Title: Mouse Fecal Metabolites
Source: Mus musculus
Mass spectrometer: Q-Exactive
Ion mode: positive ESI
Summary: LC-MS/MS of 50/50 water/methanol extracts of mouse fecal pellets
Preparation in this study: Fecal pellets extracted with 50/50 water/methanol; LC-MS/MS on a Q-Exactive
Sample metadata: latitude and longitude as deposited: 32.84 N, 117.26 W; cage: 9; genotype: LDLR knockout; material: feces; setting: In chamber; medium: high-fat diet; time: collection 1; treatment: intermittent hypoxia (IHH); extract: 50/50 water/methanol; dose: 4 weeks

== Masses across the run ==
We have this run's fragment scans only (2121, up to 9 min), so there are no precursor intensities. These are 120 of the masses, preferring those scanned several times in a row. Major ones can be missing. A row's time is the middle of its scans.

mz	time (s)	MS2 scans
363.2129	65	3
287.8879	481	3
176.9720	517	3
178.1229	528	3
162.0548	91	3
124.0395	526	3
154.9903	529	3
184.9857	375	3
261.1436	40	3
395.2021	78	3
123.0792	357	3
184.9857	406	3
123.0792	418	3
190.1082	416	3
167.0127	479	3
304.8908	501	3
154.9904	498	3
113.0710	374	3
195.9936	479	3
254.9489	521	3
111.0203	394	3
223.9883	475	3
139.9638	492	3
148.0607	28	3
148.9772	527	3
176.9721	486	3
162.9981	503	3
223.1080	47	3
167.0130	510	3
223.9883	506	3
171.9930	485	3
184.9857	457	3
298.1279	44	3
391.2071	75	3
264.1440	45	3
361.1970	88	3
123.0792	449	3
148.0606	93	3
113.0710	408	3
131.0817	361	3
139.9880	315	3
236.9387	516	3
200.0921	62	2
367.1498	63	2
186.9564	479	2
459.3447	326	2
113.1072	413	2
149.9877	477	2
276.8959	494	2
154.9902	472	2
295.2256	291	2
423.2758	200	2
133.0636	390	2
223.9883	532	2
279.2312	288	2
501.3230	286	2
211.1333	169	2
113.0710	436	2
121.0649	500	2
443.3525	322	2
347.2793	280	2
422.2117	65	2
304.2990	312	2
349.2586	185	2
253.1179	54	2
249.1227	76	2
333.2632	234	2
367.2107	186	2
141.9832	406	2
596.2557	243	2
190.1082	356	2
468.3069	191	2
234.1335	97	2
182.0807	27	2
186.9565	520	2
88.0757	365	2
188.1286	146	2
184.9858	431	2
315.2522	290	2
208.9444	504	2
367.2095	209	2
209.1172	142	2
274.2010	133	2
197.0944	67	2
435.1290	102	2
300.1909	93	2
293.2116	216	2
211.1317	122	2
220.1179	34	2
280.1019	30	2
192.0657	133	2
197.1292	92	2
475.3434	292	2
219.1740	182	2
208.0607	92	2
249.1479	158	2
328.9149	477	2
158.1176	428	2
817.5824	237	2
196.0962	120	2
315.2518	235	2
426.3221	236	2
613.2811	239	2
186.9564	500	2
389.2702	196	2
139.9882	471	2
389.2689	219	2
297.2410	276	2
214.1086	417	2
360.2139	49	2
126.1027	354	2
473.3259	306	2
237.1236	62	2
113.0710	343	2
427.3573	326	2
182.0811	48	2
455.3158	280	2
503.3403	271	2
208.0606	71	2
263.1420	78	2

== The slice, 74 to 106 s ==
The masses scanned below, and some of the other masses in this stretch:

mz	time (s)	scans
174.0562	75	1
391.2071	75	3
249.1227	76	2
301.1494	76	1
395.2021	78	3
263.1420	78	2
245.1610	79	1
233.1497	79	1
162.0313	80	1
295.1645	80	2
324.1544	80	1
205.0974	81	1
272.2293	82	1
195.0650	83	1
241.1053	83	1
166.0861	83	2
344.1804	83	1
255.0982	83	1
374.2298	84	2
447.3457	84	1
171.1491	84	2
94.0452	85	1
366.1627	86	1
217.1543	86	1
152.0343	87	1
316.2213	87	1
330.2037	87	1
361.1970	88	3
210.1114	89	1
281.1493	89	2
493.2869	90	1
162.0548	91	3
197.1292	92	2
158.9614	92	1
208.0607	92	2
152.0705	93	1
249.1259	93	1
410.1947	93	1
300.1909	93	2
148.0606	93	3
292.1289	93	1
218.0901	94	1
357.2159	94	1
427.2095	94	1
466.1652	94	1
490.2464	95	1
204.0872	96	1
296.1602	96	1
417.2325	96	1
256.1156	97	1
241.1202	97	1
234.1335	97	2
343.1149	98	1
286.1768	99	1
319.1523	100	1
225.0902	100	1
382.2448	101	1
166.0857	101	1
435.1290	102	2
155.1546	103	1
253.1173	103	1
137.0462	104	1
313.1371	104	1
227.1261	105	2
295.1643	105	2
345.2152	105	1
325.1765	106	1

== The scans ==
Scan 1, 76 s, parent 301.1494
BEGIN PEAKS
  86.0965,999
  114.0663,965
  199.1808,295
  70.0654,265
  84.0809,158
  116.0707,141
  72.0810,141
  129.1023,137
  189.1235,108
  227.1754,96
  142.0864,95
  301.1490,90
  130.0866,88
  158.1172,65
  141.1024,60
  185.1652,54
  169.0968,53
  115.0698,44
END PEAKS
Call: Likely formula C12H20N4O5 ([M+H]+, ion C12H21N4O5+). Confidence 0.82.
Peaks:
  301.1490 C12H21N4O5+ (precursor)
  189.1235 C8H17N2O3+ loss of C4H4N2O2
  185.1652 C10H21N2O+ loss of C2N2O4
  169.0968 C8H13N2O2+ loss of C4H8N2O3
  158.1172 C8H16NO2+ loss of C4H5N3O3
  142.0864 C7H12NO2+ loss of C5H9N3O3
  141.1024 C7H13N2O+ loss of C5H8N2O4
  130.0866 C6H12NO2+ loss of C6H9N3O3
  129.1023 C6H13N2O+ loss of C6H8N2O4
  114.0663 C4H8N3O+ loss of C8H13NO4
  86.0965 C5H12N+
  84.0809 C5H10N+
  72.0810 C4H10N+
  70.0654 C4H8N+

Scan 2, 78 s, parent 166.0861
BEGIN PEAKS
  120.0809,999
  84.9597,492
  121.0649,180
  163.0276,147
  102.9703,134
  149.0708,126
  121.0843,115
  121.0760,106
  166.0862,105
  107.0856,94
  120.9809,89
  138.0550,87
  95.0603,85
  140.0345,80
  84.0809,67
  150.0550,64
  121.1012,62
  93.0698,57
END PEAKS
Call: Likely formula C9H11NO2 ([M+H]+, ion C9H12NO2+). Confidence 0.95.
Peaks:
  166.0862 C9H12NO2+ (precursor)
  150.0550 C8H8NO2+ loss of CH4
  138.0550 C7H8NO2+ loss of C2H4
  121.0649 C8H9O+ loss of CH3NO
  120.0809 C8H10N+ loss of CH2O2
  107.0856 C8H11+ loss of CHNO2
  93.0698 C7H9+ loss of C2H3NO2
  84.0809 C5H10N+ loss of C4H2O2
Possible structures (probability):
  Cinnamic acid, O=C(O)C=Cc1ccccc1 as [M+NH4]+ (0.10)
  2,3,5,6-tetrahydro-1H-indole-2-carboxylic acid, O=C(O)C1CC2=CCCC=C2N1 as [M+H]+ (0.04)
  none of these (0.86)

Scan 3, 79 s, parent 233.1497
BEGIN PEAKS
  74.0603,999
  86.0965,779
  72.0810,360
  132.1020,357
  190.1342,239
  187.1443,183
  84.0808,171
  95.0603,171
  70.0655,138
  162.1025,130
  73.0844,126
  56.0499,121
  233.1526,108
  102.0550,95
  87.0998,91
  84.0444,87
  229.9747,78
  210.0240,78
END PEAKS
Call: The ion is C10H21N2O4+. Confidence 1.00. Class: Carboxylic acids and derivatives.
Peaks:
  187.1443 C9H19N2O2+ loss of CH2O2
  132.1020 C6H14NO2+ loss of C4H7NO2
  102.0550 C4H8NO2+ loss of C6H13NO2
  95.0603 C5H7N2+
  86.0965 C5H12N+ loss of C5H9NO4
  84.0808 C5H10N+ loss of C5H11NO4
  84.0444 C4H6NO+ loss of C6H15NO3
  74.0603 C3H8NO+ loss of C7H13NO3
  72.0810 C4H10N+ loss of C6H11NO4
  70.0655 C4H8N+ loss of C6H13NO4
  56.0499 C3H6N+ loss of C7H15NO4

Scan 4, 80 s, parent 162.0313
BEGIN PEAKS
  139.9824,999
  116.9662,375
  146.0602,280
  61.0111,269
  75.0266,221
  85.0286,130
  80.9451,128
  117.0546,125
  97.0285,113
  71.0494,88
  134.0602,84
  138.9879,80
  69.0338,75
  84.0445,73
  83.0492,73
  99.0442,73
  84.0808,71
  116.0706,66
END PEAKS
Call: Low-mass fragments fit 85.0286 C4H5O2+, 84.0445 C4H6NO+.

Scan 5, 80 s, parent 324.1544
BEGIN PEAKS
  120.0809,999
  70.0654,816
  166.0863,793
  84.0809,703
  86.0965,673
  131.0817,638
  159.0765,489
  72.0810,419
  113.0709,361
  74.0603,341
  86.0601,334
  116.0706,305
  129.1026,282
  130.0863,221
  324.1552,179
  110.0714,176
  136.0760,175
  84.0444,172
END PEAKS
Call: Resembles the [M+H]+ spectrum of Glu-Val-Phe (CC(C)C(NC(=O)C(N)CCC(=O)O)C(=O)NC(Cc1ccccc1)C(=O)O, m/z 394.1973); the precursor differs by -C4H6O. Ion C15H22N3O5+, neutral C15H21N3O5. The link is tentative.
Peaks:
  324.1552 C15H22N3O5+ (precursor)
  166.0863 C9H12NO2+ loss of C6H10N2O3
  159.0765 C6H11N2O3+ loss of C9H11NO2
  136.0760 C8H10NO+ loss of C7H12N2O4
  131.0817 C5H11N2O2+ loss of C10H11NO3
  129.1026 C6H13N2O+ loss of C9H9NO4
  120.0809 C8H10N+
  116.0706 C5H10NO2+
  113.0709 C5H9N2O+
  110.0714 C5H8N3+
  86.0965 C5H12N+
  86.0601 C4H8NO+
  84.0809 C5H10N+
  84.0444 C4H6NO+
  74.0603 C3H8NO+
  72.0810 C4H10N+
  70.0654 C4H8N+

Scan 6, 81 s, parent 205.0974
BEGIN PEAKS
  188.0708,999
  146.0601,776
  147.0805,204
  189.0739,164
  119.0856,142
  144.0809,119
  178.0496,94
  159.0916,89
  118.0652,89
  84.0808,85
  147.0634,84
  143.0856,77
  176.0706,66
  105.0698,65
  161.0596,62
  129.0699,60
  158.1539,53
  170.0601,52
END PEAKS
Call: C11H12N2O2, [M+H]+: Tryptophan or an isomer (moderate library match). OC(=O)C(N)Cc1c[nH]c2ccccc12 The isomer O=C(O)CNCc1c[nH]c2ccccc12 fits about as well.
Peaks:
  188.0708 C11H10NO2+ loss of NH3
  170.0601 C11H8NO+ loss of H2O + NH3
  159.0916 C10H11N2+ loss of CH2O2
  146.0601 C9H8NO+ loss of C2H5NO
  144.0809 C10H10N+ loss of CH3NO2
  118.0652 C8H8N+ loss of C3H5NO2

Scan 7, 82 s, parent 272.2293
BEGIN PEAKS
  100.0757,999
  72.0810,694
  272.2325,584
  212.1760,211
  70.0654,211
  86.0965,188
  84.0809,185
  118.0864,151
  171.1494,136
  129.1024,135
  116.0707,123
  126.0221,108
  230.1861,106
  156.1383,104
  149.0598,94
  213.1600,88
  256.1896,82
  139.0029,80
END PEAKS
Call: Low-mass fragments fit 72.0810 C4H10N+, 70.0654 C4H8N+. Commonly read as 70.0654 (proline immonium), though other structures fit.

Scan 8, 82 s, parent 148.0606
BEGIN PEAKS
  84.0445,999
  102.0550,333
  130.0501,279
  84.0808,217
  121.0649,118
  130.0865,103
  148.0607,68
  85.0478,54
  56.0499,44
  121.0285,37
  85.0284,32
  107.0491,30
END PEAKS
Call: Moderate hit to glutamic acid, NC(CCC(=O)O)C(=O)O; C5H9NO4 as [M+H]+. The formula is firmer than the structure. Belongs to Organic acids and derivatives / Carboxylic acids and derivatives.
Peaks:
  148.0607 C5H10NO4+ (precursor)
  130.0501 C5H8NO3+ loss of H2O
  102.0550 C4H8NO2+ loss of CH2O2
  85.0284 C4H5O2+ loss of CH5NO2
  84.0445 C4H6NO+ loss of CH2O2 + H2O
  56.0499 C3H6N+ loss of C2H4O4

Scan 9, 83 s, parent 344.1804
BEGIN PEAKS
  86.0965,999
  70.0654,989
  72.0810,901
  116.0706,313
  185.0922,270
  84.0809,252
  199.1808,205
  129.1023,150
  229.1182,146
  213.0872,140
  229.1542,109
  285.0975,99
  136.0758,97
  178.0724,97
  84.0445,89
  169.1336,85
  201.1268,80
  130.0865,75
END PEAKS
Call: Likely formula C15H25N3O6 ([M+H]+, ion C15H26N3O6+). Confidence 0.97.
Peaks:
  229.1542 C11H21N2O3+ loss of C4H5NO3
  229.1182 C10H17N2O4+ loss of C5H9NO2
  213.0872 C9H13N2O4+ loss of C6H13NO2
  201.1268 C14H17O+
  199.1808 C11H23N2O+ loss of C4H3NO5
  185.0922 C8H13N2O3+ loss of C7H13NO3
  178.0724 C6H12NO5+ loss of C9H14N2O
  169.1336 C9H17N2O+ loss of C6H9NO5
  136.0758 C8H10NO+
  130.0865 C6H12NO2+
  129.1023 C6H13N2O+
  116.0706 C5H10NO2+
  86.0965 C5H12N+
  84.0809 C5H10N+
  84.0445 C4H6NO+
  72.0810 C4H10N+
  70.0654 C4H8N+

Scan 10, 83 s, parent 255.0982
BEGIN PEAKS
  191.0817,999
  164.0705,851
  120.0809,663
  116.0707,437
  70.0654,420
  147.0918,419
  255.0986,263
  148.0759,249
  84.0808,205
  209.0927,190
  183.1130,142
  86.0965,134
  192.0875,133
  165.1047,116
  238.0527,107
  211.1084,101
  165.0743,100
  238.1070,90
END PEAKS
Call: The ion is C11H15N2O5+. Confidence 0.99. Class: Carboxylic acids and derivatives.
Peaks:
  255.0986 C11H15N2O5+ (precursor)
  211.1084 C10H15N2O3+ loss of CO2
  209.0927 C10H13N2O3+ loss of CH2O2
  191.0817 C10H11N2O2+ loss of CH2O2 + H2O
  183.1130 C9H15N2O2+ loss of C2O3
  164.0705 C9H10NO2+ loss of C2H5NO3
  148.0759 C9H10NO+ loss of C2H5NO4
  147.0918 C9H11N2+ loss of C2H4O5
  120.0809 C8H10N+ loss of C3H5NO5
  116.0707 C5H10NO2+ loss of C6H5NO3
  86.0965 C5H12N+ loss of C6H3NO5
  84.0808 C5H10N+ loss of C6H5NO5
  70.0654 C4H8N+ loss of C7H7NO5

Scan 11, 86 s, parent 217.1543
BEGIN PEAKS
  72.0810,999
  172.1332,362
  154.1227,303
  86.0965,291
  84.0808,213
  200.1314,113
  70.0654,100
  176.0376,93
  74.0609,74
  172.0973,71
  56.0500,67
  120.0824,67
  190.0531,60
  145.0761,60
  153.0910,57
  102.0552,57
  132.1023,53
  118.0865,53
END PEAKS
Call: Likely formula C10H20N2O3 ([M+H]+, ion C10H21N2O3+). Confidence 0.94.
Peaks:
  172.1332 C9H18NO2+ loss of CH3NO
  172.0973 C8H14NO3+ loss of C2H7N
  154.1227 C9H16NO+ loss of CH5NO2
  153.0910 C9H13O2+
  132.1023 C6H14NO2+ loss of C4H7NO
  118.0865 C5H12NO2+ loss of C5H9NO
  102.0552 C4H8NO2+ loss of C6H13NO
  86.0965 C5H12N+ loss of C5H9NO3
  84.0808 C5H10N+ loss of C5H11NO3
  74.0609 C3H8NO+ loss of C7H13NO2
  72.0810 C4H10N+ loss of C6H11NO3
  70.0654 C4H8N+ loss of C6H13NO3
  56.0500 C3H6N+ loss of C7H15NO3

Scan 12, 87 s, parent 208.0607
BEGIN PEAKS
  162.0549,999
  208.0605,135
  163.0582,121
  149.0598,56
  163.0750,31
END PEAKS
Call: Likely formula C10H9NO4 ([M+H]+, ion C10H10NO4+). Confidence 0.91.
Peaks:
  208.0605 C10H10NO4+ (precursor)
  162.0549 C9H8NO2+ loss of CH2O2
  149.0598 C9H9O2+ loss of CHNO2

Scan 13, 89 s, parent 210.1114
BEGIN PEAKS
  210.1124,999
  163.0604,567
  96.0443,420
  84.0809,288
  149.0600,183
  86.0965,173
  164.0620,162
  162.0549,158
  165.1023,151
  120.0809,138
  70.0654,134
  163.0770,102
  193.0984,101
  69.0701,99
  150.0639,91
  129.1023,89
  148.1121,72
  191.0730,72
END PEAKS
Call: Tentative composition C11H16NO3+. This scan alone may not settle the call. Confidence 0.87.
Peaks:
  210.1124 C11H16NO3+ (precursor)
  162.0549 C9H8NO2+
  149.0600 C9H9O2+ loss of C2H7NO
  148.1121 C10H14N+ loss of CH2O3
  120.0809 C8H10N+ loss of C3H6O3
  96.0443 C5H6NO+ loss of C6H10O2
  86.0965 C5H12N+ loss of C6H4O3
  84.0809 C5H10N+ loss of C6H6O3
  70.0654 C4H8N+ loss of C7H8O3
  69.0701 C5H9+ loss of C6H7NO3

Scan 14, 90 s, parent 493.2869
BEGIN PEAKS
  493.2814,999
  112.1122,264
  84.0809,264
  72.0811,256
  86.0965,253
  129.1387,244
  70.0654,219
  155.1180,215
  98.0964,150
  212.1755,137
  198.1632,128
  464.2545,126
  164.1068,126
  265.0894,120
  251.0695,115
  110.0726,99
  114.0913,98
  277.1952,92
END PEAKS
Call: Low-mass fragments fit 129.1387 C7H17N2+, 112.1122 C7H14N+, 98.0964 C6H12N+, 86.0965 C5H12N+, 84.0809 C5H10N+, 72.0811 C4H10N+, 70.0654 C4H8N+. Commonly read as 86.0965 (leucine or isoleucine immonium), 84.0809 (lysine or pipecolate immonium), 70.0654 (proline immonium), though other structures fit.

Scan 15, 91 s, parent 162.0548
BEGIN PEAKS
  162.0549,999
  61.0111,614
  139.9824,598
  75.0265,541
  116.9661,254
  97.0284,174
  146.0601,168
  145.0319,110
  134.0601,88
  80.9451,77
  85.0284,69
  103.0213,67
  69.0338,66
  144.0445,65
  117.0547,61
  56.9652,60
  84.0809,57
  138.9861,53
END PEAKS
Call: Tentative composition C9H8NO2+. Much of the strong signal is not assigned to this ion.

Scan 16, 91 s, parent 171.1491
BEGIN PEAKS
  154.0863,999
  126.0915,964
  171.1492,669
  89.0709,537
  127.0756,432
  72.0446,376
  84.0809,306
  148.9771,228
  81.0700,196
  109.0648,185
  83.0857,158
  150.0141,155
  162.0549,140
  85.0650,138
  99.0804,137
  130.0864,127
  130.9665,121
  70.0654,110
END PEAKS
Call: Tentative composition C9H19N2O+. Confidence 0.64.
Peaks:
  171.1492 C9H19N2O+ (precursor)
  126.0915 C7H12NO+ loss of C2H7N
  99.0804 C6H11O+ loss of C3H8N2
  89.0709 C3H9N2O+ loss of C6H10
  85.0650 C5H9O+ loss of C4H10N2
  84.0809 C5H10N+ loss of C4H9NO
  83.0857 C6H11+ loss of C3H8N2O
  81.0700 C6H9+ loss of C3H10N2O
  72.0446 C3H6NO+ loss of C6H13N
  70.0654 C4H8N+ loss of C5H11NO
Possible structures for C9H18N2O [M+H]+ (probability):
  3-Cyclohexyl-1,1-dimethylurea, CN(C)C(=O)NC1CCCCC1 (0.11)
  none of these (0.89)

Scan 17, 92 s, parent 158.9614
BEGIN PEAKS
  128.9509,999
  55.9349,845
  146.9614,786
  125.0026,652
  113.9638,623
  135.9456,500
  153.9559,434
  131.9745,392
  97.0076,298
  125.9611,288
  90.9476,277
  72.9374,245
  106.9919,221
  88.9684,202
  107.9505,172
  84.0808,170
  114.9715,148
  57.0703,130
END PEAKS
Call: Likely salt cluster ion. Confidence 0.80.

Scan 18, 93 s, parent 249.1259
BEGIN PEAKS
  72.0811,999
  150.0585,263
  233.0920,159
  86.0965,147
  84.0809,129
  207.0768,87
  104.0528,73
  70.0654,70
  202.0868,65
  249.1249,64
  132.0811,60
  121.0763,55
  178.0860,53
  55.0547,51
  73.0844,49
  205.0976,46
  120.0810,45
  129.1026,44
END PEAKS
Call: Likely formula C10H20N2O3S ([M+H]+, ion C10H21N2O3S+). Confidence 0.97. Class: Carboxylic acids and derivatives.
Peaks:
  249.1249 C10H21N2O3S+ (precursor)
  150.0585 C5H12NO2S+ loss of C5H9NO
  132.0811 C9H10N+
  129.1026 C6H13N2O+ loss of C4H8O2S
  121.0763 C7H9N2+
  120.0810 C8H10N+
  104.0528 C4H10NS+ loss of C6H11NO3
  86.0965 C5H12N+ loss of C5H9NO3S
  84.0809 C5H10N+ loss of C5H11NO3S
  72.0811 C4H10N+ loss of C6H11NO3S
  70.0654 C4H8N+ loss of C6H13NO3S
  55.0547 C4H7+ loss of C6H14N2O3S

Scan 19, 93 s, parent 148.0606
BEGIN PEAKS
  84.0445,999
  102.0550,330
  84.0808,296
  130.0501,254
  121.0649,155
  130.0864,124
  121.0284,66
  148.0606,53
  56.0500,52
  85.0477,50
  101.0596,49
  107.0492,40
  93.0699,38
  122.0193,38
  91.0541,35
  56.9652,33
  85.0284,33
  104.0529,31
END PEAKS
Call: C5H9NO4, [M+H]+: glutamic acid or an isomer (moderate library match). NC(CCC(=O)O)C(=O)O. Compound class: Organic acids and derivatives / Carboxylic acids and derivatives.
Peaks:
  148.0606 C5H10NO4+ (precursor)
  130.0501 C5H8NO3+ loss of H2O
  102.0550 C4H8NO2+ loss of CH2O2
  85.0284 C4H5O2+ loss of CH5NO2
  84.0445 C4H6NO+ loss of CH2O2 + H2O
  56.0500 C3H6N+ loss of C2H4O4

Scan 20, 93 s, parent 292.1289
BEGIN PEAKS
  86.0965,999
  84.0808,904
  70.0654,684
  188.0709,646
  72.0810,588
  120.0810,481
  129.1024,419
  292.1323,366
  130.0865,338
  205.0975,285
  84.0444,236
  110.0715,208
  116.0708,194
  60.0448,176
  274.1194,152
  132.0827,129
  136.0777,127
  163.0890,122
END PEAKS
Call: Tentatively NC(CO)C(=O)NC(Cc1c[nH]c2ccccc12)C(=O)O or a related isomer (C14H17N3O4, [M+H]+). Confidence 0.68. Class: Carboxylic acids and derivatives.
Peaks:
  292.1323 C14H18N3O4+ (precursor)
  274.1194 C14H16N3O3+ loss of H2O
  205.0975 C11H13N2O2+ loss of C3H5NO2
  188.0709 C11H10NO2+ loss of C3H8N2O2
  130.0865 C6H12NO2+ loss of C8H6N2O2
  129.1024 C6H13N2O+ loss of C8H5NO3
  120.0810 C8H10N+ loss of C6H8N2O4
  116.0708 C5H10NO2+ loss of C9H8N2O2
  110.0715 C5H8N3+ loss of C9H10O4
  86.0965 C5H12N+
  84.0808 C5H10N+
  84.0444 C4H6NO+
  72.0810 C4H10N+
  70.0654 C4H8N+
  60.0448 C2H6NO+

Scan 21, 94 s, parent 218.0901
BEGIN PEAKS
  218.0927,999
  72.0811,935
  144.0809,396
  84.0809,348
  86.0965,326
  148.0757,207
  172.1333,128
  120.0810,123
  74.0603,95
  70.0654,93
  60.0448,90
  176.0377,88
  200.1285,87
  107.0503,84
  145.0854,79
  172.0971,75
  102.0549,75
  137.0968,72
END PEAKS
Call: Low-mass fragments fit 120.0810 C8H10N+, 107.0503 C7H7O+, 102.0549 C4H8NO2+, 86.0965 C5H12N+, 84.0809 C5H10N+, 74.0603 C3H8NO+, 72.0811 C4H10N+, 70.0654 C4H8N+, 60.0448 C2H6NO+. Commonly read as 86.0965 (leucine or isoleucine immonium), 84.0809 (lysine or pipecolate immonium), though other structures fit.

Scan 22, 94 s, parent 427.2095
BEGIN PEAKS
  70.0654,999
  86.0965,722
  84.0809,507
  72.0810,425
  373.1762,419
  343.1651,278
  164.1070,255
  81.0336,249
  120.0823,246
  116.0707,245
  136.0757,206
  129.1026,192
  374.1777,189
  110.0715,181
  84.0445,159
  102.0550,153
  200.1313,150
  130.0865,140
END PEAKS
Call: Mass differences fit 3 H2O to 373.1762. Low-mass fragments fit 116.0707 C5H10NO2+, 102.0550 C4H8NO2+, 86.0965 C5H12N+, 84.0809 C5H10N+, 84.0445 C4H6NO+, 72.0810 C4H10N+, 70.0654 C4H8N+. Commonly read as 86.0965 (leucine or isoleucine immonium), 84.0809 (lysine or pipecolate immonium), 84.0445 (glutamate or glutamine fragment), though other structures fit.

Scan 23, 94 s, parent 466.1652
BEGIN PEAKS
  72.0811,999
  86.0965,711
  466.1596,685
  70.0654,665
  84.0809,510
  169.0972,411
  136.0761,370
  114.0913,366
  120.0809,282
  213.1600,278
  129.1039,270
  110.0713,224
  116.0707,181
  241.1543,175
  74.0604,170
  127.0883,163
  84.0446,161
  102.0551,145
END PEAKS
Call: Low-mass fragments fit 120.0809 C8H10N+, 116.0707 C5H10NO2+, 102.0551 C4H8NO2+, 86.0965 C5H12N+, 84.0809 C5H10N+, 84.0446 C4H6NO+, 74.0604 C3H8NO+, 72.0811 C4H10N+, 70.0654 C4H8N+. Commonly read as 120.0809 (phenylalanine immonium), 86.0965 (leucine or isoleucine immonium), 84.0809 (lysine or pipecolate immonium), though other structures fit. Candidate ion formulas, none certain: C17H28N3O12+, score 0.14.

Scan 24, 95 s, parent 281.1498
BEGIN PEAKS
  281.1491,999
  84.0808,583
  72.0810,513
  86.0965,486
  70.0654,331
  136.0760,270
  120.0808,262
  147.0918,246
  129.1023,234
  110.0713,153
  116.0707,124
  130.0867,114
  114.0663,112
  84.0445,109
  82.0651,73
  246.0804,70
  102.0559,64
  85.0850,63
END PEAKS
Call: Likely formula C14H20N2O4 ([M+H]+, ion C14H21N2O4+). Confidence 0.90. Class: Carboxylic acids and derivatives.
Peaks:
  281.1491 C14H21N2O4+ (precursor)
  147.0918 C9H11N2+ loss of C5H10O4
  136.0760 C8H10NO+ loss of C6H11NO3
  130.0867 C6H12NO2+ loss of C8H9NO2
  129.1023 C6H13N2O+ loss of C8H8O3
  120.0808 C8H10N+ loss of C6H11NO4
  116.0707 C5H10NO2+ loss of C9H11NO2
  102.0559 C4H8NO2+ loss of C10H13NO2
  86.0965 C5H12N+ loss of C9H9NO4
  84.0808 C5H10N+ loss of C9H11NO4
  84.0445 C4H6NO+ loss of C10H15NO3
  82.0651 C5H8N+ loss of C9H13NO4
  72.0810 C4H10N+
  70.0654 C4H8N+

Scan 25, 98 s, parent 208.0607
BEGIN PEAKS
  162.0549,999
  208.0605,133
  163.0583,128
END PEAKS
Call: The ion is C10H10NO4+. Confidence 0.98.
Peaks:
  208.0605 C10H10NO4+ (precursor)
  162.0549 C9H8NO2+ loss of CH2O2

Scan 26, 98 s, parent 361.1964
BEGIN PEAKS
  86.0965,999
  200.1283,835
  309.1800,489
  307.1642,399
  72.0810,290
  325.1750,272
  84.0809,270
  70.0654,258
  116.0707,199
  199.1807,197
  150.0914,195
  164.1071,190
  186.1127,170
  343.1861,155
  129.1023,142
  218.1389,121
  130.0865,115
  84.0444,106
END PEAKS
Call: Likely formula C16H28N2O7 ([M+H]+, ion C16H29N2O7+). Confidence 0.80.
Peaks:
  343.1861 C16H27N2O6+ loss of H2O
  325.1750 C16H25N2O5+ loss of 2 H2O
  307.1642 C16H23N2O4+ loss of 3 H2O
  218.1389 C10H20NO4+ loss of C6H9NO3
  200.1283 C10H18NO3+ loss of C6H11NO4
  199.1807 C11H23N2O+ loss of C5H6O6
  186.1127 C9H16NO3+ loss of C7H13NO4
  164.1071 C10H14NO+ loss of C6H15NO6
  150.0914 C9H12NO+
  130.0865 C6H12NO2+
  129.1023 C6H13N2O+
  116.0707 C5H10NO2+
  86.0965 C5H12N+
  84.0809 C5H10N+
  84.0444 C4H6NO+
  72.0810 C4H10N+
  70.0654 C4H8N+

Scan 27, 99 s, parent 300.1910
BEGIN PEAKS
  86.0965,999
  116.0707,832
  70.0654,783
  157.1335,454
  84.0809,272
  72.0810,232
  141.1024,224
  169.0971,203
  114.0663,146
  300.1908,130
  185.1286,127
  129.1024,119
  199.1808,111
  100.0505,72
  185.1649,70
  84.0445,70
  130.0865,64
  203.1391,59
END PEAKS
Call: Likely formula C14H25N3O4 ([M+H]+, ion C14H26N3O4+). Confidence 0.97. Class: Carboxylic acids and derivatives.
Peaks:
  300.1908 C14H26N3O4+ (precursor)
  203.1391 C9H19N2O3+ loss of C5H7NO
  199.1808 C11H23N2O+ loss of C3H3NO3
  185.1649 C10H21N2O+ loss of C4H5NO3
  185.1286 C9H17N2O2+ loss of C5H9NO2
  169.0971 C8H13N2O2+ loss of C6H13NO2
  157.1335 C8H17N2O+ loss of C6H9NO3
  141.1024 C7H13N2O+ loss of C7H13NO3
  130.0865 C6H12NO2+ loss of C8H14N2O2
  129.1024 C6H13N2O+ loss of C8H13NO3
  116.0707 C5H10NO2+ loss of C9H16N2O2
  114.0663 C4H8N3O+ loss of C10H18O3
  100.0505 C3H6N3O+
  86.0965 C5H12N+
  84.0809 C5H10N+
  84.0445 C4H6NO+
  72.0810 C4H10N+
  70.0654 C4H8N+
Possible structures for C14H25N3O4 [M+H]+ (probability):
  Ala-Ile-Pro, CCC(C)C(NC(=O)C(C)N)C(=O)N1CCCC1C(=O)O (0.50)
  Ala-Leu-Pro, CC(C)CC(NC(=O)C(C)N)C(=O)N1CCCC1C(=O)O (0.04)
  Leu-Ala-Pro, CC(C)CC(N)C(=O)NC(C)C(=O)N1CCCC1C(=O)O (0.03)
  none of these (0.43)

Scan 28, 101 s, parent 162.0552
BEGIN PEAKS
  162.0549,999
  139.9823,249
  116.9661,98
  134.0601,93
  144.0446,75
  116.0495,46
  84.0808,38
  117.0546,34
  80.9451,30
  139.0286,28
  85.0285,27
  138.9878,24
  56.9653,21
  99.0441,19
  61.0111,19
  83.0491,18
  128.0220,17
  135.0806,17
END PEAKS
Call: Likely formula C9H7NO2 ([M+H]+, ion C9H8NO2+).

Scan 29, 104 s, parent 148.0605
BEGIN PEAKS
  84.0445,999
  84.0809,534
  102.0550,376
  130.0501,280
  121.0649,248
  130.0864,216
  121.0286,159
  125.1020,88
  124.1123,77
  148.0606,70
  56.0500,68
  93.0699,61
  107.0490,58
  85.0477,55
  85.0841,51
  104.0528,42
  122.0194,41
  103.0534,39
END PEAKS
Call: Best structure, with high confidence: glutamic acid, NC(CCC(=O)O)C(=O)O (C5H9NO4, [M+H]+). Confidence 0.95. Class: Carboxylic acids and derivatives.
Peaks:
  148.0606 C5H10NO4+ (precursor)
  130.0501 C5H8NO3+ loss of H2O
  102.0550 C4H8NO2+ loss of CH2O2
  84.0445 C4H6NO+ loss of CH2O2 + H2O
  56.0500 C3H6N+ loss of C2H4O4
Possible structures for C5H9NO4 [M+H]+ (probability):
  glutamic acid, NC(CCC(=O)O)C(=O)O (0.95)
  none of these (0.05)

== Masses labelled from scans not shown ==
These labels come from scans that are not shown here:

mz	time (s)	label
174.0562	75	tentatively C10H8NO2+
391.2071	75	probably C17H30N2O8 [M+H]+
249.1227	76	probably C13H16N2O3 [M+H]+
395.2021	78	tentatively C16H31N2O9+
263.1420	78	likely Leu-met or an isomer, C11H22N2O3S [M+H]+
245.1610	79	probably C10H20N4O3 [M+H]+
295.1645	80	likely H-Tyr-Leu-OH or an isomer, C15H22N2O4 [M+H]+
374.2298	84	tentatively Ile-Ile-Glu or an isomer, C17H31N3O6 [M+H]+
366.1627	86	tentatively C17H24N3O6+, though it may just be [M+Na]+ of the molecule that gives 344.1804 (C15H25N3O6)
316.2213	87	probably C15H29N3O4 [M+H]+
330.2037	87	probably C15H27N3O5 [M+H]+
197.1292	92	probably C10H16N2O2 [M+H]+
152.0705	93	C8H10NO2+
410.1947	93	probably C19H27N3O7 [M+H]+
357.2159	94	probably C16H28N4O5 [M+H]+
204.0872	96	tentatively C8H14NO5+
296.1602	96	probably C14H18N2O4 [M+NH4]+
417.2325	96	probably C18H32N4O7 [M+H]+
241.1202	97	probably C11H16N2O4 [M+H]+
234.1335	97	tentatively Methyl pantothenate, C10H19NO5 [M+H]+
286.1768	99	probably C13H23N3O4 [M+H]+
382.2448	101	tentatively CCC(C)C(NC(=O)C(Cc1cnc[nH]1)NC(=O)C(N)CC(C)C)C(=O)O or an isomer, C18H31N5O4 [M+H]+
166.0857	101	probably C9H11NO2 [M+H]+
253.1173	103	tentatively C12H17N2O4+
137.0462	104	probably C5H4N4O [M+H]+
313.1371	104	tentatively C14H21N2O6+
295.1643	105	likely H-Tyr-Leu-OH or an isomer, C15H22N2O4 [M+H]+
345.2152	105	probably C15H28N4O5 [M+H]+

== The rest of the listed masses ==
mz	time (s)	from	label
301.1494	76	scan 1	probably C12H20N4O5 [M+H]+
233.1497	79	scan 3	C10H21N2O4+
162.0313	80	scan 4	unlabelled
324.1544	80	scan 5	probably C15H21N3O5 [M+H]+
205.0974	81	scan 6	tentatively Tryptophan or an isomer, C11H12N2O2 [M+H]+
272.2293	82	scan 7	unlabelled
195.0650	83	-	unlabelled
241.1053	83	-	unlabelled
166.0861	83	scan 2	probably C9H11NO2 [M+H]+
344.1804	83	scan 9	probably C15H25N3O6 [M+H]+
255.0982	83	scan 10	C11H15N2O5+
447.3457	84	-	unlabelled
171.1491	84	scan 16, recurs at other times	tentatively C9H19N2O+ (perhaps background, or a peak's tail)
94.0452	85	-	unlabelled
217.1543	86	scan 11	probably C10H20N2O3 [M+H]+
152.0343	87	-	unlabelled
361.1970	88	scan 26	probably C16H28N2O7 [M+H]+
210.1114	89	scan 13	tentatively C11H16NO3+
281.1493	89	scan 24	probably C14H20N2O4 [M+H]+
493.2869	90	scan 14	unlabelled
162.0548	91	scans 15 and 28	probably C9H7NO2 [M+H]+
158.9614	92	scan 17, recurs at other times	probably a salt cluster ion (perhaps background, or a peak's tail)
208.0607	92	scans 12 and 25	probably C10H9NO4 [M+H]+
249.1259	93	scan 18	probably C10H20N2O3S [M+H]+
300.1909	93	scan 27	probably C14H25N3O4 [M+H]+
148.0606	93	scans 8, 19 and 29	glutamic acid, C5H9NO4 [M+H]+
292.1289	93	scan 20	tentatively NC(CO)C(=O)NC(Cc1c[nH]c2ccccc12)C(=O)O or an isomer, C14H17N3O4 [M+H]+
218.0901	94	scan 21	unlabelled
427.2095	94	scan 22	unlabelled
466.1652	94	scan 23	unlabelled
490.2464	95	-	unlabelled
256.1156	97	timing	probably [M+Na]+ of the molecule that gives 234.1335 (tentatively Methyl pantothenate)
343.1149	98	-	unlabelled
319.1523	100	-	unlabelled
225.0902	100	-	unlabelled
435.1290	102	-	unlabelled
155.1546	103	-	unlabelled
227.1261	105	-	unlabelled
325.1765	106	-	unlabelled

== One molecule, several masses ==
- At 97 s, 2 masses probably come from one molecule, tentatively Methyl pantothenate (C10H19NO5): 234.1335 [M+H]+ and 256.1156 [M+Na]+.